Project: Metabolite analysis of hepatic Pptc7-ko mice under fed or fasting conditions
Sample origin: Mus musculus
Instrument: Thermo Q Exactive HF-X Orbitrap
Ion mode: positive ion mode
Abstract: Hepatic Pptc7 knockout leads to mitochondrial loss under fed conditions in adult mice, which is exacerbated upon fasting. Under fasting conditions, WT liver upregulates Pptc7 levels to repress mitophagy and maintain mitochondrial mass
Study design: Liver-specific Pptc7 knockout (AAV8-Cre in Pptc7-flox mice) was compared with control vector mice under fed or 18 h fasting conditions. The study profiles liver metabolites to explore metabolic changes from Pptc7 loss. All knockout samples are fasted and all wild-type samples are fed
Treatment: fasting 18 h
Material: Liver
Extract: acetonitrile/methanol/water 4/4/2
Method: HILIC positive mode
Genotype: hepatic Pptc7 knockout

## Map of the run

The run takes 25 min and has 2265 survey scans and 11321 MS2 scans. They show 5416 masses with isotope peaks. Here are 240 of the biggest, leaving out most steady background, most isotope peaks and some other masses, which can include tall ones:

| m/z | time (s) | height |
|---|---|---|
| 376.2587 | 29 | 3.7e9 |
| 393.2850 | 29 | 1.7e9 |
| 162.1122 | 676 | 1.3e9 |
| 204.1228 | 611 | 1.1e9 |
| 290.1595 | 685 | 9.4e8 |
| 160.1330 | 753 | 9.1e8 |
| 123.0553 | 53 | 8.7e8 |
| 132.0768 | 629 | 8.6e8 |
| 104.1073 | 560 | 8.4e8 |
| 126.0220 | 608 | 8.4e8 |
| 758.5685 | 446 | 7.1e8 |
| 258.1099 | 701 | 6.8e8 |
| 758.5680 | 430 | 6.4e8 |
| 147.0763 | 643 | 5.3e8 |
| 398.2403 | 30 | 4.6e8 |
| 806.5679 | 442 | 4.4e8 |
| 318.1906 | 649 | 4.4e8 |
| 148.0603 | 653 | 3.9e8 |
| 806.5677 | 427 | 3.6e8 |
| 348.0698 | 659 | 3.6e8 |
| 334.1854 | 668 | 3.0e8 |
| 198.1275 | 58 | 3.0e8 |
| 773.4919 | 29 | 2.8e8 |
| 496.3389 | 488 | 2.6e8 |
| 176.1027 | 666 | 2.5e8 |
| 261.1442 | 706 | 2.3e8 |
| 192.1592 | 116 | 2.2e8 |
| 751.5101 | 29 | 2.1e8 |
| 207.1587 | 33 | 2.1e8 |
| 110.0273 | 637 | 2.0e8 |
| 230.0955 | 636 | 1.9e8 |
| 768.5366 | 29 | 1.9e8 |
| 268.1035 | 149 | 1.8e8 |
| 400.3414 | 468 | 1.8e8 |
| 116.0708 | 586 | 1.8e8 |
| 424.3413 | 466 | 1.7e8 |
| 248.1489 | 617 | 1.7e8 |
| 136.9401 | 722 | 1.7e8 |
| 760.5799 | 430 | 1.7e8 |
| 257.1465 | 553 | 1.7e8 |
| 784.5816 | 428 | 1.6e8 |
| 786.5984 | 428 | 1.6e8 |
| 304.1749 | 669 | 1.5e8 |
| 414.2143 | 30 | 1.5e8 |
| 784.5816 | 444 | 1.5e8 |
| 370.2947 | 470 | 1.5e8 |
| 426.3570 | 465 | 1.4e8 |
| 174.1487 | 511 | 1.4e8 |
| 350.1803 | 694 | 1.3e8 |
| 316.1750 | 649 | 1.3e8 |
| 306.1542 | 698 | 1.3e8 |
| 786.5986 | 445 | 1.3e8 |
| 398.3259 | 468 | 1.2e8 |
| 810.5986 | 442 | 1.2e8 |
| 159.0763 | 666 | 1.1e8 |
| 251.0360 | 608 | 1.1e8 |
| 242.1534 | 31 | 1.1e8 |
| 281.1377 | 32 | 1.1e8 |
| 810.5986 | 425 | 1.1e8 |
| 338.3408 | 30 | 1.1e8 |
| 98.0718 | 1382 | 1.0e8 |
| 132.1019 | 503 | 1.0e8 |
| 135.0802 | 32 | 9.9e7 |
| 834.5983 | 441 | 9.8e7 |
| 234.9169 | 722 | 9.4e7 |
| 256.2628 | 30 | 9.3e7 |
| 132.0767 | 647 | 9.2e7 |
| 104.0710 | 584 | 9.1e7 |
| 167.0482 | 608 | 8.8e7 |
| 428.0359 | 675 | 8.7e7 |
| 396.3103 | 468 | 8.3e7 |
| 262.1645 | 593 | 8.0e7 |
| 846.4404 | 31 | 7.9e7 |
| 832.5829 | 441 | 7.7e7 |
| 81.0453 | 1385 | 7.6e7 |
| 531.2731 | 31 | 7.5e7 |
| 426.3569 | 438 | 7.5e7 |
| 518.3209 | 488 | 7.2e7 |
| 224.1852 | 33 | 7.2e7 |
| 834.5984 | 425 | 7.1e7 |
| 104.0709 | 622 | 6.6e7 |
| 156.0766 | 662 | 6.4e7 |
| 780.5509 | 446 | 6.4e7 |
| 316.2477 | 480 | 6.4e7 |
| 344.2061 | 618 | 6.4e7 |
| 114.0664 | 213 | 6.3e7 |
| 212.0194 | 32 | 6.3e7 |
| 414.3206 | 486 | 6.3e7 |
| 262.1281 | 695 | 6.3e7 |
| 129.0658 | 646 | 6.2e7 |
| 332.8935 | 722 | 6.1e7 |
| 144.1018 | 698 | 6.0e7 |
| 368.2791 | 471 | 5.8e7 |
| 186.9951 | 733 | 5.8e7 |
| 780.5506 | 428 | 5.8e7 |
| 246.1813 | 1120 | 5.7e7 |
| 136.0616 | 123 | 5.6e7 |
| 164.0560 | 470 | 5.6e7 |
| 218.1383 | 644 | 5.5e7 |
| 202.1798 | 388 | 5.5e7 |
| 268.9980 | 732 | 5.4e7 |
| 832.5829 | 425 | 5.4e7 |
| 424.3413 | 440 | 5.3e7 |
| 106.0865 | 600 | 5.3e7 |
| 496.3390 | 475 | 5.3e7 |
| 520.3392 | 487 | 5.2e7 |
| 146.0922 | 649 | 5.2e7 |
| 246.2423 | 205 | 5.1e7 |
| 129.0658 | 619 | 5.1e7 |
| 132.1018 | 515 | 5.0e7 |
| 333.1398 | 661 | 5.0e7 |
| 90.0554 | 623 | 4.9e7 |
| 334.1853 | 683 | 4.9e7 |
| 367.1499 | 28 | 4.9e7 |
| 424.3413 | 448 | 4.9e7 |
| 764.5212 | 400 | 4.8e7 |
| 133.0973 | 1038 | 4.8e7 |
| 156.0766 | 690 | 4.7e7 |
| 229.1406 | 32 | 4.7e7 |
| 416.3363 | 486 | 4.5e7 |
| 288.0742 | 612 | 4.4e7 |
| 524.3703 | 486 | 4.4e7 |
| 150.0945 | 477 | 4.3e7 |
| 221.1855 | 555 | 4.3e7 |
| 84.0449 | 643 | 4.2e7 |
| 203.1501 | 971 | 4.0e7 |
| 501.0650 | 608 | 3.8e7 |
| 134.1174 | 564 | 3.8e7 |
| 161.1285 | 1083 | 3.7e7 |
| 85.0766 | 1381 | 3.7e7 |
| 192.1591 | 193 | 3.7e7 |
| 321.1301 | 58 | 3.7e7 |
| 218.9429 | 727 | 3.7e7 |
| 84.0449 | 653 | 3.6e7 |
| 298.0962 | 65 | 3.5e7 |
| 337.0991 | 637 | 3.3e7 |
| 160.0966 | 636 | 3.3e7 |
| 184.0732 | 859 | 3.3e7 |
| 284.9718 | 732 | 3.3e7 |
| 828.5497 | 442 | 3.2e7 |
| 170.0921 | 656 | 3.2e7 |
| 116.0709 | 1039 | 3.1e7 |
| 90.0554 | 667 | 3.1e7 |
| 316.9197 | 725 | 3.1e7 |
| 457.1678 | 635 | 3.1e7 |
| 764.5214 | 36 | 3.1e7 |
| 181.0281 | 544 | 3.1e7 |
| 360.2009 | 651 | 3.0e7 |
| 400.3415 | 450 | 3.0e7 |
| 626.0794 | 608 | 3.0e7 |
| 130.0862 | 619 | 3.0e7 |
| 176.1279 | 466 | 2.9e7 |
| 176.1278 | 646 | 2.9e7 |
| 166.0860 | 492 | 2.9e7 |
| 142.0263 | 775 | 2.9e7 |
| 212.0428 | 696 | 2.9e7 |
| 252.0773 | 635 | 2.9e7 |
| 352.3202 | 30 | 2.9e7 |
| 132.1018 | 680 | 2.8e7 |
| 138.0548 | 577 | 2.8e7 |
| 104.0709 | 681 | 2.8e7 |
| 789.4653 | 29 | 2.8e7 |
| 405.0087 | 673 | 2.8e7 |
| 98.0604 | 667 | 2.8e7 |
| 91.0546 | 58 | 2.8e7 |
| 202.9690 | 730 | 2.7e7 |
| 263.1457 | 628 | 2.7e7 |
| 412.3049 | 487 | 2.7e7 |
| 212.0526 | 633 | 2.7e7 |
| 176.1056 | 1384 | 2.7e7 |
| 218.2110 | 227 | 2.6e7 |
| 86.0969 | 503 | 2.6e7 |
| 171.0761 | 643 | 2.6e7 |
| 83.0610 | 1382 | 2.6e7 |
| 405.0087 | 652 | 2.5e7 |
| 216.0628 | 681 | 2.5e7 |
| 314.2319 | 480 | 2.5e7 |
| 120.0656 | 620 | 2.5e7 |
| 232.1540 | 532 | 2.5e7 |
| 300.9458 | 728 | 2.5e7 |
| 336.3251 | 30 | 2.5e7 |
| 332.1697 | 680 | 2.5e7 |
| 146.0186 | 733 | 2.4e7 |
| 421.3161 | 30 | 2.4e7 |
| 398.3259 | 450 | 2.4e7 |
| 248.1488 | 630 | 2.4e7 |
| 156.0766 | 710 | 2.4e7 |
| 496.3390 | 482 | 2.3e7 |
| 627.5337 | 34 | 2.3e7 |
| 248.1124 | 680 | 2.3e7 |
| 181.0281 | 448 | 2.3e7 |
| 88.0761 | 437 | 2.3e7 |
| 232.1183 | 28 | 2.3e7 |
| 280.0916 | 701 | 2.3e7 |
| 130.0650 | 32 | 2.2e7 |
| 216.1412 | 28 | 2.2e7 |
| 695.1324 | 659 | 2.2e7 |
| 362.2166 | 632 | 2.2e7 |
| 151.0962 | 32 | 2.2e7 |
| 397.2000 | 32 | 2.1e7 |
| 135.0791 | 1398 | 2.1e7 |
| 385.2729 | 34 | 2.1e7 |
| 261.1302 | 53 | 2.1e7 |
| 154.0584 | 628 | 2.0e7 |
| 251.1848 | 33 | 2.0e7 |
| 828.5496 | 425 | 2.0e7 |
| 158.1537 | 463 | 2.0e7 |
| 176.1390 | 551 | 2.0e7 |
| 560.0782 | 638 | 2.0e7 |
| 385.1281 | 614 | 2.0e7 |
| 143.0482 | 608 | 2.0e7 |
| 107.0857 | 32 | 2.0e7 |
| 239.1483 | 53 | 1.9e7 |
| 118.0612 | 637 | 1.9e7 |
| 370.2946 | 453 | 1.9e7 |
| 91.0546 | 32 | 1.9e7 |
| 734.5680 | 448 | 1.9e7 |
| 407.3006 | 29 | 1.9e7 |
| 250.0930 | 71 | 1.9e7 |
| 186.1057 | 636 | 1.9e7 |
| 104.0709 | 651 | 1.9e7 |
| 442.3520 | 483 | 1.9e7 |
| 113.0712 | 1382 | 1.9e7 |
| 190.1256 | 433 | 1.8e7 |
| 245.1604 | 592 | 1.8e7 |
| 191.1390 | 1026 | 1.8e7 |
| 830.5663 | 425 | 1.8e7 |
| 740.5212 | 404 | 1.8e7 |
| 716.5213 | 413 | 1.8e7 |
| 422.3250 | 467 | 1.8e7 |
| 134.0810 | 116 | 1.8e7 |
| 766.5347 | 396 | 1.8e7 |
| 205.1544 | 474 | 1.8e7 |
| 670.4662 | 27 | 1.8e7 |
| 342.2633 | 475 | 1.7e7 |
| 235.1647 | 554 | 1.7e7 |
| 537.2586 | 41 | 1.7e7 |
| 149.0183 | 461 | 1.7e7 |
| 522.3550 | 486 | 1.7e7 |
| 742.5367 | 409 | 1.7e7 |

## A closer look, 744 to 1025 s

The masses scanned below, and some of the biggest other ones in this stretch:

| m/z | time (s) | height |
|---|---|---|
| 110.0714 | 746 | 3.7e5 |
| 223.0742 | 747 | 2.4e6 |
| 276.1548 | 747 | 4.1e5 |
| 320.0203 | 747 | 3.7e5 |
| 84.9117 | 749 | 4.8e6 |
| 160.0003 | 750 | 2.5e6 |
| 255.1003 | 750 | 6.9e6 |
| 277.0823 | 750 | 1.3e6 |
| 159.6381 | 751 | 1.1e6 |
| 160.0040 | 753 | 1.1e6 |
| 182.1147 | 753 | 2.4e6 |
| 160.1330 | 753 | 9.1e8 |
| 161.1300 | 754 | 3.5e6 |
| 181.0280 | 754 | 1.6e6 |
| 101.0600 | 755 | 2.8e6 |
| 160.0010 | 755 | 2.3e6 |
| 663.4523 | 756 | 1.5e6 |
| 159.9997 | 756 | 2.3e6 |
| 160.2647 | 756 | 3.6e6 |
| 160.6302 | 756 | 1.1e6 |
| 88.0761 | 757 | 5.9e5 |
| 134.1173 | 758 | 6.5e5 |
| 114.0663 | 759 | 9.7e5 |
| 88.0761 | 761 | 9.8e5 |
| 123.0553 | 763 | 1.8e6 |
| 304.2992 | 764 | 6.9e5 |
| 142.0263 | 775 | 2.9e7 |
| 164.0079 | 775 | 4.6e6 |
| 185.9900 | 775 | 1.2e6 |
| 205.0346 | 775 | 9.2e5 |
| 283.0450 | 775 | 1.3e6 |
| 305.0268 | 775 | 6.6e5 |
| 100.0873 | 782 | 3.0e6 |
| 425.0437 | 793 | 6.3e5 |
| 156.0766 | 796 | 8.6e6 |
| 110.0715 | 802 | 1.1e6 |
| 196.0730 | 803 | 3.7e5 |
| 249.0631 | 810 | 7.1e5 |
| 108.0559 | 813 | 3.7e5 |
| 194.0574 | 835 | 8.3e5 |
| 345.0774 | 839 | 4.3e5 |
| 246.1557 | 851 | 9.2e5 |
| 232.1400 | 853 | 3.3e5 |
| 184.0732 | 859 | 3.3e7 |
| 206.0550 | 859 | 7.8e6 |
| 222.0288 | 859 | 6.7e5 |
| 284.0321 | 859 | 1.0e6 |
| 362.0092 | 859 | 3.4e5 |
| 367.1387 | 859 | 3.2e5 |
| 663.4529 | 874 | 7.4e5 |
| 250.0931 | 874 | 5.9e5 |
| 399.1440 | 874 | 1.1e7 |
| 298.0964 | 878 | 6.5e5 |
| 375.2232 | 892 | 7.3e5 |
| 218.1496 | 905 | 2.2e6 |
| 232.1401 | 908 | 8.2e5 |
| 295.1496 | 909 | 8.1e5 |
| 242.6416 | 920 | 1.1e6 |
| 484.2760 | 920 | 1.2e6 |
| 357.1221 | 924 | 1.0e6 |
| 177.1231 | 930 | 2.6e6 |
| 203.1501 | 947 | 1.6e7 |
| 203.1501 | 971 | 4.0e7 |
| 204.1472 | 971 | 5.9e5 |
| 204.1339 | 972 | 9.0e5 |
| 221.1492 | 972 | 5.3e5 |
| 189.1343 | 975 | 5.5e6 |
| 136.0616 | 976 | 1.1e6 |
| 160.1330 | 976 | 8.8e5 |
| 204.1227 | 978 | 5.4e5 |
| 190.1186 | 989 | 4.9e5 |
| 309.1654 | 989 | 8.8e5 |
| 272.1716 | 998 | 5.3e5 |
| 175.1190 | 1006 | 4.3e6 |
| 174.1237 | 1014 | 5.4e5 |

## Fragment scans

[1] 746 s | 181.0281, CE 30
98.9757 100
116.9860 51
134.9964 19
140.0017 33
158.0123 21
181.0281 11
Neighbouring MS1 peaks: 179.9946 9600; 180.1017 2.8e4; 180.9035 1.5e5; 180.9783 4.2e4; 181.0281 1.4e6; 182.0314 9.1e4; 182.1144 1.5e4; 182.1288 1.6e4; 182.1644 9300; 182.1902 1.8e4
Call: Likely calcium adduct ion: CaC6H9N2O2+. Estimated probability 0.89.

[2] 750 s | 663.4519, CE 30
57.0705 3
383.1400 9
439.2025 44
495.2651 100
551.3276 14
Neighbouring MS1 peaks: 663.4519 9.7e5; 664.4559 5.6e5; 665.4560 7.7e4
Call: Likely Tris(2,4-di-tert-butylphenyl)phosphate, CC(C)(C)c1ccc(OP(=O)(Oc2ccc(C(C)(C)C)cc2C(C)(C)C)Oc2ccc(C(C)(C)C)cc2C(C)(C)C)c(C(C)(C)C)c1 or a close isomer (C42H63O4P, [M+H]+). Estimated probability 0.83. Class: Organic phosphoric acids and derivatives.
Peak assignments:
  383.1400: C22H24O4P+
  439.2025: C26H32O4P+
  495.2651: C30H40O4P+
  551.3276: C34H48O4P+
Candidates for C42H63O4P [M+H]+, with the chance of each:
  Tris(2,4-di-tert-butylphenyl)phosphate, CC(C)(C)c1ccc(OP(=O)(Oc2ccc(C(C)(C)C)cc2C(C)(C)C)Oc2ccc(C(C)(C)C)cc2C(C)(C)C)c(C(C)(C)C)c1: 0.43
  tris(3,5-ditert-butylphenyl) phosphate, CC(C)(C)c1cc(OP(=O)(Oc2cc(C(C)(C)C)cc(C(C)(C)C)c2)Oc2cc(C(C)(C)C)cc(C(C)(C)C)c2)cc(C(C)(C)C)c1: 0.03
  something else: 0.54

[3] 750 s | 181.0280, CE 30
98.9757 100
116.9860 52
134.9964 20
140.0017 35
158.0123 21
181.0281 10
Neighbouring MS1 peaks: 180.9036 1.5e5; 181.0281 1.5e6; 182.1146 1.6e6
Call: Likely calcium adduct ion: CaC6H9N2O2+. Estimated probability 0.89.

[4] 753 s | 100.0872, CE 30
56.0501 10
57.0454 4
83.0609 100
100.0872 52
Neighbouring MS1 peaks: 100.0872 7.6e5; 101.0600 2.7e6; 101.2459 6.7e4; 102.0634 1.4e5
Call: Ion C4H10N3+, likely [M+H]+ of C4H9N3; structure open. Estimated probability 0.80.
Peak assignments:
  56.0501: C3H6N+ (CH4N2 lost)
  83.0609: C4H7N2+ (NH3 lost)
  100.0872: precursor

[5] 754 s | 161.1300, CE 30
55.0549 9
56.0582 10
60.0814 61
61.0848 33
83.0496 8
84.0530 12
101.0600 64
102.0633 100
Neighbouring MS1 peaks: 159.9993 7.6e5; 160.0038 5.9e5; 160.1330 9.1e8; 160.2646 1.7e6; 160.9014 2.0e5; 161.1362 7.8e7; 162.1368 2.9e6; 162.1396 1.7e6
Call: Small ions: 101.0600 C5H9O2+. The spectrum may be mixed.

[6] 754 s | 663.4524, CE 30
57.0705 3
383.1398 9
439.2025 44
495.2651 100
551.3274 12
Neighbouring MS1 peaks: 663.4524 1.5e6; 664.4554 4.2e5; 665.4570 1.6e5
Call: Likely Tris(2,4-di-tert-butylphenyl)phosphate, CC(C)(C)c1ccc(OP(=O)(Oc2ccc(C(C)(C)C)cc2C(C)(C)C)Oc2ccc(C(C)(C)C)cc2C(C)(C)C)c(C(C)(C)C)c1 or a close isomer (C42H63O4P, [M+H]+). Estimated probability 0.83. Class: Organic phosphoric acids and derivatives.
Peak assignments:
  383.1398: C22H24O4P+
  439.2025: C26H32O4P+
  495.2651: C30H40O4P+
  551.3274: C34H48O4P+
Candidates for C42H63O4P [M+H]+, with the chance of each:
  Tris(2,4-di-tert-butylphenyl)phosphate, CC(C)(C)c1ccc(OP(=O)(Oc2ccc(C(C)(C)C)cc2C(C)(C)C)Oc2ccc(C(C)(C)C)cc2C(C)(C)C)c(C(C)(C)C)c1: 0.43
  tris(3,5-ditert-butylphenyl) phosphate, CC(C)(C)c1cc(OP(=O)(Oc2cc(C(C)(C)C)cc(C(C)(C)C)c2)Oc2cc(C(C)(C)C)cc(C(C)(C)C)c2)cc(C(C)(C)C)c1: 0.03
  something else: 0.54

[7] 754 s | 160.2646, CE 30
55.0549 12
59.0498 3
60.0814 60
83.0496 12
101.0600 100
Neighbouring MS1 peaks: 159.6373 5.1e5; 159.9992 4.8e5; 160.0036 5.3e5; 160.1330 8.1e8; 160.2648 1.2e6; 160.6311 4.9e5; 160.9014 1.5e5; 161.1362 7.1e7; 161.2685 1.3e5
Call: Unknown. The spectrum may be mixed.

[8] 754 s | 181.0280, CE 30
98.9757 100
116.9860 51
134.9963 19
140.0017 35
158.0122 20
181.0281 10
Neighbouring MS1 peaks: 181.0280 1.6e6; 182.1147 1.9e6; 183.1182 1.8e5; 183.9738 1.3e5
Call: Likely calcium adduct ion: CaC6H9N2O2+. Estimated probability 0.89.

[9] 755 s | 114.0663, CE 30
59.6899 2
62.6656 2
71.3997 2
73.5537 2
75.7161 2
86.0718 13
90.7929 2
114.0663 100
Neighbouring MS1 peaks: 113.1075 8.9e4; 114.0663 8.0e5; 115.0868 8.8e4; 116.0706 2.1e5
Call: [M+H]+ of C4H7N3O; best candidate, uncertain: Creatinine, CN1CC(=O)NC1=N. This scan alone may not settle the call. Estimated probability 0.67.
Peak assignments:
  86.0718: C3H8N3+ (CO lost)
  114.0663: precursor
Candidates, with the chance of each:
  Creatinine, CN1CC(=O)NC1=N as [M+H]+: 0.67
  Creatine, CN(CC(=O)O)C(=N)N as [M+H-H2O]+: 0.05
  something else: 0.28

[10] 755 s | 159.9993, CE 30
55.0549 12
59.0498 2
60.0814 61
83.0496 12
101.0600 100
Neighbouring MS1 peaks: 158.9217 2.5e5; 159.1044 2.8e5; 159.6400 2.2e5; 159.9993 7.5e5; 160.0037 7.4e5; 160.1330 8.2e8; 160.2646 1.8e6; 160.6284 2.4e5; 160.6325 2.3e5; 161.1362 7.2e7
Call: No confident match or formula. The spectrum may be mixed.

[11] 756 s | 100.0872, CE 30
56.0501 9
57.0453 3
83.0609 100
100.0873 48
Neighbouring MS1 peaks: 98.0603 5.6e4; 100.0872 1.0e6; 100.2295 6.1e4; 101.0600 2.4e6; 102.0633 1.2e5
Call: Ion C4H10N3+, likely [M+H]+ of C4H9N3; structure open. Estimated probability 0.80.
Peak assignments:
  56.0501: C3H6N+ (CH4N2 lost)
  83.0609: C4H7N2+ (NH3 lost)
  100.0873: precursor

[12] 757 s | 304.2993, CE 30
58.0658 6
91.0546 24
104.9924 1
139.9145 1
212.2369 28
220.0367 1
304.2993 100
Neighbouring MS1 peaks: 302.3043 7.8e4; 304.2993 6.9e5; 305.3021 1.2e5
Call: Tentatively Benzododecinium, CCCCCCCCCCCC[N+](C)(C)Cc1ccccc1 or a related isomer (C21H38N, [M]+). Estimated probability 0.52. Class: Benzene and substituted derivatives.
Peak assignments:
  58.0658: C3H8N+
  91.0546: C7H7+
  212.2369: C14H30N+ (C7H8 lost)
  304.2993: precursor

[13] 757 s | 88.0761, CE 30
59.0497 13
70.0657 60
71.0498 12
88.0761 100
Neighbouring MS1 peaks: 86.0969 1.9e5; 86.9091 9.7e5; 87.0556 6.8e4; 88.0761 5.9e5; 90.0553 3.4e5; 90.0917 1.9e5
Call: Ion C4H10NO+, likely [M+H]+ of C4H9NO; structure open. Estimated probability 0.87.
Peak assignments:
  59.0497: C3H7O+ (CH3N lost)
  70.0657: C4H8N+ (H2O lost)
  71.0498: C4H7O+ (NH3 lost)
  88.0761: precursor
Candidates for C4H9NO [M+H]+, with the chance of each:
  3-aminobut-3-en-2-ol, C=C(N)C(C)O: 0.12
  1-aminobut-3-en-1-ol, C=CCC(N)O: 0.04
  2-methylazetidin-2-ol, CC1(O)CCN1: 0.04
  something else: 0.80

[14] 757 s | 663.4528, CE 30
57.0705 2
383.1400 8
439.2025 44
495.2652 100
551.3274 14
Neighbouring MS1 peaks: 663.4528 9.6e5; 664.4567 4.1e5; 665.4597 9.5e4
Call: Likely Tris(2,4-di-tert-butylphenyl)phosphate, CC(C)(C)c1ccc(OP(=O)(Oc2ccc(C(C)(C)C)cc2C(C)(C)C)Oc2ccc(C(C)(C)C)cc2C(C)(C)C)c(C(C)(C)C)c1 or a close isomer (C42H63O4P, [M+H]+). Estimated probability 0.83. Class: Organic phosphoric acids and derivatives.
Peak assignments:
  383.1400: C22H24O4P+
  439.2025: C26H32O4P+
  495.2652: C30H40O4P+
  551.3274: C34H48O4P+
Candidates for C42H63O4P [M+H]+, with the chance of each:
  Tris(2,4-di-tert-butylphenyl)phosphate, CC(C)(C)c1ccc(OP(=O)(Oc2ccc(C(C)(C)C)cc2C(C)(C)C)Oc2ccc(C(C)(C)C)cc2C(C)(C)C)c(C(C)(C)C)c1: 0.43
  tris(3,5-ditert-butylphenyl) phosphate, CC(C)(C)c1cc(OP(=O)(Oc2cc(C(C)(C)C)cc(C(C)(C)C)c2)Oc2cc(C(C)(C)C)cc(C(C)(C)C)c2)cc(C(C)(C)C)c1: 0.03
  something else: 0.54

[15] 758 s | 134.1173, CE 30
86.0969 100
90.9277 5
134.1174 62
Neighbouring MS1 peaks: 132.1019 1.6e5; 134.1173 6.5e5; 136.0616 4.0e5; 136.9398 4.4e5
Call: The ion is C6H16NO2+. This scan alone may not settle the call. Estimated probability 0.98.
Peak assignments:
  86.0969: C5H12N+ (CH4O2 lost)
  134.1174: precursor

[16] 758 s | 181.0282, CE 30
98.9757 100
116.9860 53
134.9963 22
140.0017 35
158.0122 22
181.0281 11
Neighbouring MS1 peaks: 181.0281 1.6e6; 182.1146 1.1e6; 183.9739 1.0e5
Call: Likely calcium adduct ion: CaC6H9N2O2+. Estimated probability 0.89.

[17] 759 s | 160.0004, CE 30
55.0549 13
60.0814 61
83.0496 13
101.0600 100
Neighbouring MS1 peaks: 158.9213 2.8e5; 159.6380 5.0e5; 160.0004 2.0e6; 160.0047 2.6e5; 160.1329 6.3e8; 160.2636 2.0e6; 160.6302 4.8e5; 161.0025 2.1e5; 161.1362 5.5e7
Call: No confident match or formula. The spectrum may be mixed.

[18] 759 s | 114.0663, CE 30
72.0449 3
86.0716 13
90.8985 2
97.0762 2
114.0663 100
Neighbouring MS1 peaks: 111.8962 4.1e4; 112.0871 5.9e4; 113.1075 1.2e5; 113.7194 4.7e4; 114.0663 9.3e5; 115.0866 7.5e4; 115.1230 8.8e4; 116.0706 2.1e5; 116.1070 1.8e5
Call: Ion C4H8N3O+, likely [M+H]+ of C4H7N3O; structure open. Estimated probability 0.81.
Peak assignments:
  72.0449: C3H6NO+ (CH2N2 lost)
  86.0716: C3H8N3+ (CO lost)
  114.0663: precursor
Candidates for C4H7N3O [M+H]+, with the chance of each:
  Creatinine, Cn1cc(O)nc1N: 0.24
  something else: 0.76

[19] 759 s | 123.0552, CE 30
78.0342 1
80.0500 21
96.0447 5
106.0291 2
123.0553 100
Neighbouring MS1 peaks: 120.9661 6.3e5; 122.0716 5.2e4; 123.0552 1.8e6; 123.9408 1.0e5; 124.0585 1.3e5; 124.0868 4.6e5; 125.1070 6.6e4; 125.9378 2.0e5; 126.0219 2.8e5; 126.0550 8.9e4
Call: [M+H]+ of C6H6N2O; best candidate, uncertain: Nicotinamide, NC(=O)c1cccnc1. Estimated probability 0.65. Class: Pyridines and derivatives.
Peak assignments:
  78.0342: C5H4N+ (CH3NO lost)
  80.0500: C5H6N+ (HNCO lost)
  96.0447: C5H6NO+ (HCN lost)
  106.0291: C6H4NO+ (NH3 lost)
  123.0553: precursor
Candidates for C6H6N2O [M+H]+, with the chance of each:
  Nicotinamide, NC(=O)c1cccnc1: 0.65
  something else: 0.35

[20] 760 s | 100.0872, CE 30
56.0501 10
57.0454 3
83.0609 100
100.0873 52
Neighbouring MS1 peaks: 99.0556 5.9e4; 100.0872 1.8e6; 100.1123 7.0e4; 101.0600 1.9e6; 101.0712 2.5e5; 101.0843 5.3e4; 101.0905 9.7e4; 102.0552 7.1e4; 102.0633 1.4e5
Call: Ion C4H10N3+, likely [M+H]+ of C4H9N3; structure open. Estimated probability 0.80.
Peak assignments:
  56.0501: C3H6N+ (CH4N2 lost)
  83.0609: C4H7N2+ (NH3 lost)
  100.0873: precursor

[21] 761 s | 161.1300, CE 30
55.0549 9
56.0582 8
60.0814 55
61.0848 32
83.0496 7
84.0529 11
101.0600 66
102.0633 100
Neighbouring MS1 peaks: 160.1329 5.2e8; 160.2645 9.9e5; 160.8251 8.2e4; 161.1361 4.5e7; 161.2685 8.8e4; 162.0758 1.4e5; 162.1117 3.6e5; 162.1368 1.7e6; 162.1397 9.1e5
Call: Small ions: 101.0600 C5H9O2+. The spectrum may be mixed.

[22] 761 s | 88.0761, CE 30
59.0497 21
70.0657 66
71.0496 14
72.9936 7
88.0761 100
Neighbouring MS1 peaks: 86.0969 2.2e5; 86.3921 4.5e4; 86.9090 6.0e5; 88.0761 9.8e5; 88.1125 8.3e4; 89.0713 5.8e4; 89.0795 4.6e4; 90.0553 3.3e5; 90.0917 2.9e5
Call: Ion C4H10NO+, likely [M+H]+ of C4H9NO; structure open. Estimated probability 0.86.
Peak assignments:
  59.0497: C3H7O+ (CH3N lost)
  70.0657: C4H8N+ (H2O lost)
  71.0496: C4H7O+ (NH3 lost)
  88.0761: precursor
Candidates for C4H9NO [M+H]+, with the chance of each:
  3-aminobut-3-en-2-ol, C=C(N)C(C)O: 0.12
  1-aminobut-3-en-1-ol, C=CCC(N)O: 0.04
  2-methylazetidin-2-ol, CC1(O)CCN1: 0.04
  something else: 0.80

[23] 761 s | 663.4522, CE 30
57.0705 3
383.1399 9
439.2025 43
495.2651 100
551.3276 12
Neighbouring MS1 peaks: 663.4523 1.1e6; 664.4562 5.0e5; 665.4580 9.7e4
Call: Likely Tris(2,4-di-tert-butylphenyl)phosphate, CC(C)(C)c1ccc(OP(=O)(Oc2ccc(C(C)(C)C)cc2C(C)(C)C)Oc2ccc(C(C)(C)C)cc2C(C)(C)C)c(C(C)(C)C)c1 or a close isomer (C42H63O4P, [M+H]+). Estimated probability 0.83. Class: Organic phosphoric acids and derivatives.
Peak assignments:
  383.1399: C22H24O4P+
  439.2025: C26H32O4P+
  495.2651: C30H40O4P+
  551.3276: C34H48O4P+
Candidates for C42H63O4P [M+H]+, with the chance of each:
  Tris(2,4-di-tert-butylphenyl)phosphate, CC(C)(C)c1ccc(OP(=O)(Oc2ccc(C(C)(C)C)cc2C(C)(C)C)Oc2ccc(C(C)(C)C)cc2C(C)(C)C)c(C(C)(C)C)c1: 0.43
  tris(3,5-ditert-butylphenyl) phosphate, CC(C)(C)c1cc(OP(=O)(Oc2cc(C(C)(C)C)cc(C(C)(C)C)c2)Oc2cc(C(C)(C)C)cc(C(C)(C)C)c2)cc(C(C)(C)C)c1: 0.03
  something else: 0.54

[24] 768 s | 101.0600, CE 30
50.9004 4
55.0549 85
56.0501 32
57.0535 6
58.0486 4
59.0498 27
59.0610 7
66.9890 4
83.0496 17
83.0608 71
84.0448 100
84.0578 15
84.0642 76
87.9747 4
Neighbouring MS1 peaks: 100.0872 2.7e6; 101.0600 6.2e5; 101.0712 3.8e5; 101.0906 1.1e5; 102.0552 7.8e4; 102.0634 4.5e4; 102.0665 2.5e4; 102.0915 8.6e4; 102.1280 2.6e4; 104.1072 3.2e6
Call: The ion is C5H9O2+. Possibly formed in the source.

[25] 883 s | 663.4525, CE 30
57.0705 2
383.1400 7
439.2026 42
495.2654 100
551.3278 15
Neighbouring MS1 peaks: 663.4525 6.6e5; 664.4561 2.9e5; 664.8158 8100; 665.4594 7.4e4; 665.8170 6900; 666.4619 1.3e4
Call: Likely Tris(2,4-di-tert-butylphenyl)phosphate, CC(C)(C)c1ccc(OP(=O)(Oc2ccc(C(C)(C)C)cc2C(C)(C)C)Oc2ccc(C(C)(C)C)cc2C(C)(C)C)c(C(C)(C)C)c1 or a close isomer (C42H63O4P, [M+H]+). Estimated probability 0.83. Class: Organic phosphoric acids and derivatives.
Peak assignments:
  383.1400: C22H24O4P+
  439.2026: C26H32O4P+
  495.2654: C30H40O4P+
  551.3278: C34H48O4P+
Candidates for C42H63O4P [M+H]+, with the chance of each:
  Tris(2,4-di-tert-butylphenyl)phosphate, CC(C)(C)c1ccc(OP(=O)(Oc2ccc(C(C)(C)C)cc2C(C)(C)C)Oc2ccc(C(C)(C)C)cc2C(C)(C)C)c(C(C)(C)C)c1: 0.43
  tris(3,5-ditert-butylphenyl) phosphate, CC(C)(C)c1cc(OP(=O)(Oc2cc(C(C)(C)C)cc(C(C)(C)C)c2)Oc2cc(C(C)(C)C)cc(C(C)(C)C)c2)cc(C(C)(C)C)c1: 0.03
  something else: 0.54

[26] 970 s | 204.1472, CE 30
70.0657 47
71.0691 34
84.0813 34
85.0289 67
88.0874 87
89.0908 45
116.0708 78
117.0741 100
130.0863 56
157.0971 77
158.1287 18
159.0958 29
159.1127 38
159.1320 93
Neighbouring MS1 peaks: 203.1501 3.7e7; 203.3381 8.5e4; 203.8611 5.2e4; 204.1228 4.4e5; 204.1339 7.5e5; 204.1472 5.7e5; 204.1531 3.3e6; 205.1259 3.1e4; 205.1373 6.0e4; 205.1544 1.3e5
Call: Small ions: 159.1127 C7H15N2O2+, 158.1287 C7H16N3O+, 157.0971 C7H13N2O2+, 130.0863 C6H12NO2+, 88.0874 C3H10N3+, 84.0813 C5H10N+, 70.0657 C4H8N+. The spectrum may be mixed.

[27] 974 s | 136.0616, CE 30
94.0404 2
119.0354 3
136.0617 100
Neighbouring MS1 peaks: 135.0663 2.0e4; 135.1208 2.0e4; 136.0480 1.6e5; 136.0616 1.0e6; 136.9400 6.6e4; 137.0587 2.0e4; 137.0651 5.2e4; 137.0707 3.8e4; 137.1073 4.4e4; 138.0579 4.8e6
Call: The ion is C5H6N5+. Possibly formed in the source. Estimated probability 1.00.
Peak assignments:
  94.0404: C4H4N3+ (CH2N2 lost)
  119.0354: C5H3N4+ (NH3 lost)
  136.0617: precursor

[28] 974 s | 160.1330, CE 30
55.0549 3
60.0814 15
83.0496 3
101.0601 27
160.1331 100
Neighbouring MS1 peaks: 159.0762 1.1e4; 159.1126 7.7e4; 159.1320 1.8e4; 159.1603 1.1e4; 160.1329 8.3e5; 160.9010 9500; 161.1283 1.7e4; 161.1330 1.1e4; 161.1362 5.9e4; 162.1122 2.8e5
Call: The ion is C8H18NO2+. Estimated probability 1.00.
Peak assignments:
  55.0549: C4H7+
  60.0814: C3H10N+
  83.0496: C5H7O+
  101.0601: C5H9O2+ (C3H9N lost)
  160.1331: precursor

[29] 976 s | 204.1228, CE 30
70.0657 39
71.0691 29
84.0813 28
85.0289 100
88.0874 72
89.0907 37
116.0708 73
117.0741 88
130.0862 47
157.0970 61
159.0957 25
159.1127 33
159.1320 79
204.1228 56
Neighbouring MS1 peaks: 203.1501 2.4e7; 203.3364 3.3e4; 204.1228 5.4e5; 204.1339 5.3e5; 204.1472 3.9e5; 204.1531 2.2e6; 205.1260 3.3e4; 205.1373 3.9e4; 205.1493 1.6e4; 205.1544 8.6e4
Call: The ion is C9H18NO4+. Estimated probability 0.99.
Peak assignments:
  70.0657: C4H8N+
  84.0813: C5H10N+
  85.0289: C4H5O2+
  116.0708: C5H10NO2+ (C4H8O2 lost)
  130.0862: C6H12NO2+ (C3H6O2 lost)
  204.1228: precursor
Candidates, with the chance of each:
  Acetylcarnitine, CC(=O)OC(CC(=O)O)C[N+](C)(C)C as [M+H]+: 0.16
  4-acetyloxy-4-oxo-1-(trimethylazaniumyl)butan-2-olate, CC(=O)OC(=O)CC([O-])C[N+](C)(C)C as [M+H]+: 0.03
  something else: 0.81

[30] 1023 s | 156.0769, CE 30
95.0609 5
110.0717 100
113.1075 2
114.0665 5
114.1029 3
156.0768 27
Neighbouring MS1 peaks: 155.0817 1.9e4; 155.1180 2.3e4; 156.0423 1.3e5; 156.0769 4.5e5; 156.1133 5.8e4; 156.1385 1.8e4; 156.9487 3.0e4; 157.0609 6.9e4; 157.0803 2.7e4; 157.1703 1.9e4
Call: [M+H]+ of C6H9N3O2, probably histidine, NC(Cc1c[nH]cn1)C(=O)O. Estimated probability 0.90. Class: Carboxylic acids and derivatives.
Peak assignments:
  95.0609: C5H7N2+ (CH3NO2 lost)
  110.0717: C5H8N3+ histidine immonium
  114.0665: C4H8N3O+ (C2H2O lost)
  156.0768: precursor
Candidates for C6H9N3O2 [M+H]+, with the chance of each:
  histidine, NC(Cc1c[nH]cn1)C(=O)O: 0.90
  something else: 0.10

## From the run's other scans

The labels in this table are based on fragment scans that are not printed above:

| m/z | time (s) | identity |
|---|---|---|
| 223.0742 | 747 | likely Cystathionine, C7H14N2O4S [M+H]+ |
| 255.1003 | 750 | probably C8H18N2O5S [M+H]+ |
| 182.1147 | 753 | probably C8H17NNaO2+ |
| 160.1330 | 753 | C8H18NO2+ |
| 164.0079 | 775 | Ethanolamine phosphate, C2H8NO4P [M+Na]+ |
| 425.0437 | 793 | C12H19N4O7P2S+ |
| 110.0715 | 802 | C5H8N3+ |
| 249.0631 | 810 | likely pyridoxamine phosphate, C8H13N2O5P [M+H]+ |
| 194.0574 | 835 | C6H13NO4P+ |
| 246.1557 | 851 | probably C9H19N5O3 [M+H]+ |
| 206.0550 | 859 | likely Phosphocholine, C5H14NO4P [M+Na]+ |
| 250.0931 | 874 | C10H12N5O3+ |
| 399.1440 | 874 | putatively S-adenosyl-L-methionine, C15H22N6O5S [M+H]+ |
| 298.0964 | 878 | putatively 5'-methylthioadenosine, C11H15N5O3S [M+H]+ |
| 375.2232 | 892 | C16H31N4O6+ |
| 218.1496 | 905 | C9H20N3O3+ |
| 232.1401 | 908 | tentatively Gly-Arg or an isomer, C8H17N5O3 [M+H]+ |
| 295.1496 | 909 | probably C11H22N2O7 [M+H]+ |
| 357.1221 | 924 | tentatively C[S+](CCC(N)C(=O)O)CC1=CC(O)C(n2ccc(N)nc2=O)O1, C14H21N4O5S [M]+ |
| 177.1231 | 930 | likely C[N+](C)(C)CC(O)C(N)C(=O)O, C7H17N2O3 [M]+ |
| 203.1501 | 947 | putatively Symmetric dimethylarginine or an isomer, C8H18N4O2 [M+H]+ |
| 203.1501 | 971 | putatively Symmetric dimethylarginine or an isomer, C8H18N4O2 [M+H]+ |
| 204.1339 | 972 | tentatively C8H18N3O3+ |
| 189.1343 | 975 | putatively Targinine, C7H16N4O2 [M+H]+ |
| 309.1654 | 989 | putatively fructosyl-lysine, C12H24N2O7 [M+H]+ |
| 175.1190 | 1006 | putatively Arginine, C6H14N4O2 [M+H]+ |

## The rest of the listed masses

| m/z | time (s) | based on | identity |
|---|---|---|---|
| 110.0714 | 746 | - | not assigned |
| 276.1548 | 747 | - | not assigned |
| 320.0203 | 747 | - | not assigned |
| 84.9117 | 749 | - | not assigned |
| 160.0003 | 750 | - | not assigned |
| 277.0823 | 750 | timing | probably [M+Na]+ of the molecule that gives 255.1003 (C8H18N2O5S) |
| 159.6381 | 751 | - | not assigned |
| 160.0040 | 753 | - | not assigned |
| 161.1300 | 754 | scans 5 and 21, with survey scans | probably an isotope peak of 160.1330 |
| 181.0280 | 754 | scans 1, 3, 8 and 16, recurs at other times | probably a calcium adduct ion (perhaps background, or a peak's tail) |
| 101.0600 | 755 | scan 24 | probably C5H9O2+ |
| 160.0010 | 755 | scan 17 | not assigned |
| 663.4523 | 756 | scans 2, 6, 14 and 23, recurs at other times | likely Tris(2,4-di-tert-butylphenyl)phosphate or an isomer, C42H63O4P [M+H]+, usually a lab contaminant (perhaps background, or a peak's tail) |
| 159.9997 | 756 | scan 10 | not assigned |
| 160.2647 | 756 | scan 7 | not assigned |
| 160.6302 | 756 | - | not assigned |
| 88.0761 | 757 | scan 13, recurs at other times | probably C4H9NO [M+H]+ (perhaps background, or a peak's tail) |
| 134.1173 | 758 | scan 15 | probably C6H16NO2+ |
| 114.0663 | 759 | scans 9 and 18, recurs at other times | tentatively Creatinine, C4H7N3O [M+H]+ (perhaps background, or a peak's tail) |
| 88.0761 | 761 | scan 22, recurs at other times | probably C4H9NO [M+H]+ (perhaps background, or a peak's tail) |
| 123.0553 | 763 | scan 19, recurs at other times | tentatively Nicotinamide, C6H6N2O [M+H]+ (perhaps background, or a peak's tail) |
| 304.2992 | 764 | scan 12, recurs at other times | tentatively Benzododecinium or an isomer, C21H38N [M]+, usually a lab contaminant (perhaps background, or a peak's tail) |
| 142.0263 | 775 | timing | probably [M+H]+ of the molecule that gives 164.0079 (Ethanolamine phosphate) |
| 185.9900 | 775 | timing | probably [M+2Na-H]+ of the molecule that gives 164.0079 (Ethanolamine phosphate) |
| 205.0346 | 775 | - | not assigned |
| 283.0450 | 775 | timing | probably [2M+H]+ of the molecule that gives 164.0079 (Ethanolamine phosphate) |
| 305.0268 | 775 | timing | probably [2M+Na]+ of the molecule that gives 164.0079 (Ethanolamine phosphate) |
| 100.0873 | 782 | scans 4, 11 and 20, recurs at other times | probably C4H9N3 [M+H]+ (perhaps background, or a peak's tail) |
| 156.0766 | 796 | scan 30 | likely histidine, C6H9N3O2 [M+H]+ |
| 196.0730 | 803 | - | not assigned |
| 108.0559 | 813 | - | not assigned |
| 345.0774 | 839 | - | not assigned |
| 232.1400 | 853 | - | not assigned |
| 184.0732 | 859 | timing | probably [M+H]+ of the molecule that gives 206.0550 (likely Phosphocholine) |
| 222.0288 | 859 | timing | probably [M+K]+ of the molecule that gives 206.0550 (likely Phosphocholine) |
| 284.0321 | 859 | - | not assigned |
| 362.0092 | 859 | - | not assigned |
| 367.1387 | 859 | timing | probably [2M+H]+ of the molecule that gives 206.0550 (likely Phosphocholine) |
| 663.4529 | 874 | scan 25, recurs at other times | likely Tris(2,4-di-tert-butylphenyl)phosphate or an isomer, C42H63O4P [M+H]+, usually a lab contaminant (perhaps background, or a peak's tail) |
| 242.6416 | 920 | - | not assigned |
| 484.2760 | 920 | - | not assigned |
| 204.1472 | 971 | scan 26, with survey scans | probably an isotope peak of 203.1501 |
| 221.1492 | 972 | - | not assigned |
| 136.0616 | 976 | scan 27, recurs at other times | C5H6N5+ (perhaps background, or a peak's tail) |
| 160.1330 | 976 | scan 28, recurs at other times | C8H18NO2+ (perhaps background, or a peak's tail) |
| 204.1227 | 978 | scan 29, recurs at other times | C9H18NO4+ (perhaps background, or a peak's tail) |
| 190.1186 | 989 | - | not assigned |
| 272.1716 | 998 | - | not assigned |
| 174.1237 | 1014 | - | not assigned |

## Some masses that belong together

- At 750 s, 2 masses probably come from one molecule, C8H18N2O5S: 255.1003 [M+H]+ and 277.0823 [M+Na]+.
- At 775 s, 5 masses probably come from one molecule, Ethanolamine phosphate (C2H8NO4P): 164.0079 [M+Na]+, 142.0263 [M+H]+, 185.9900 [M+2Na-H]+, 283.0450 [2M+H]+ and 305.0268 [2M+Na]+.
- At 859 s, 4 masses probably come from one molecule, likely Phosphocholine (C5H14NO4P): 206.0550 [M+Na]+, 184.0732 [M+H]+, 222.0288 [M+K]+ and 367.1387 [2M+H]+.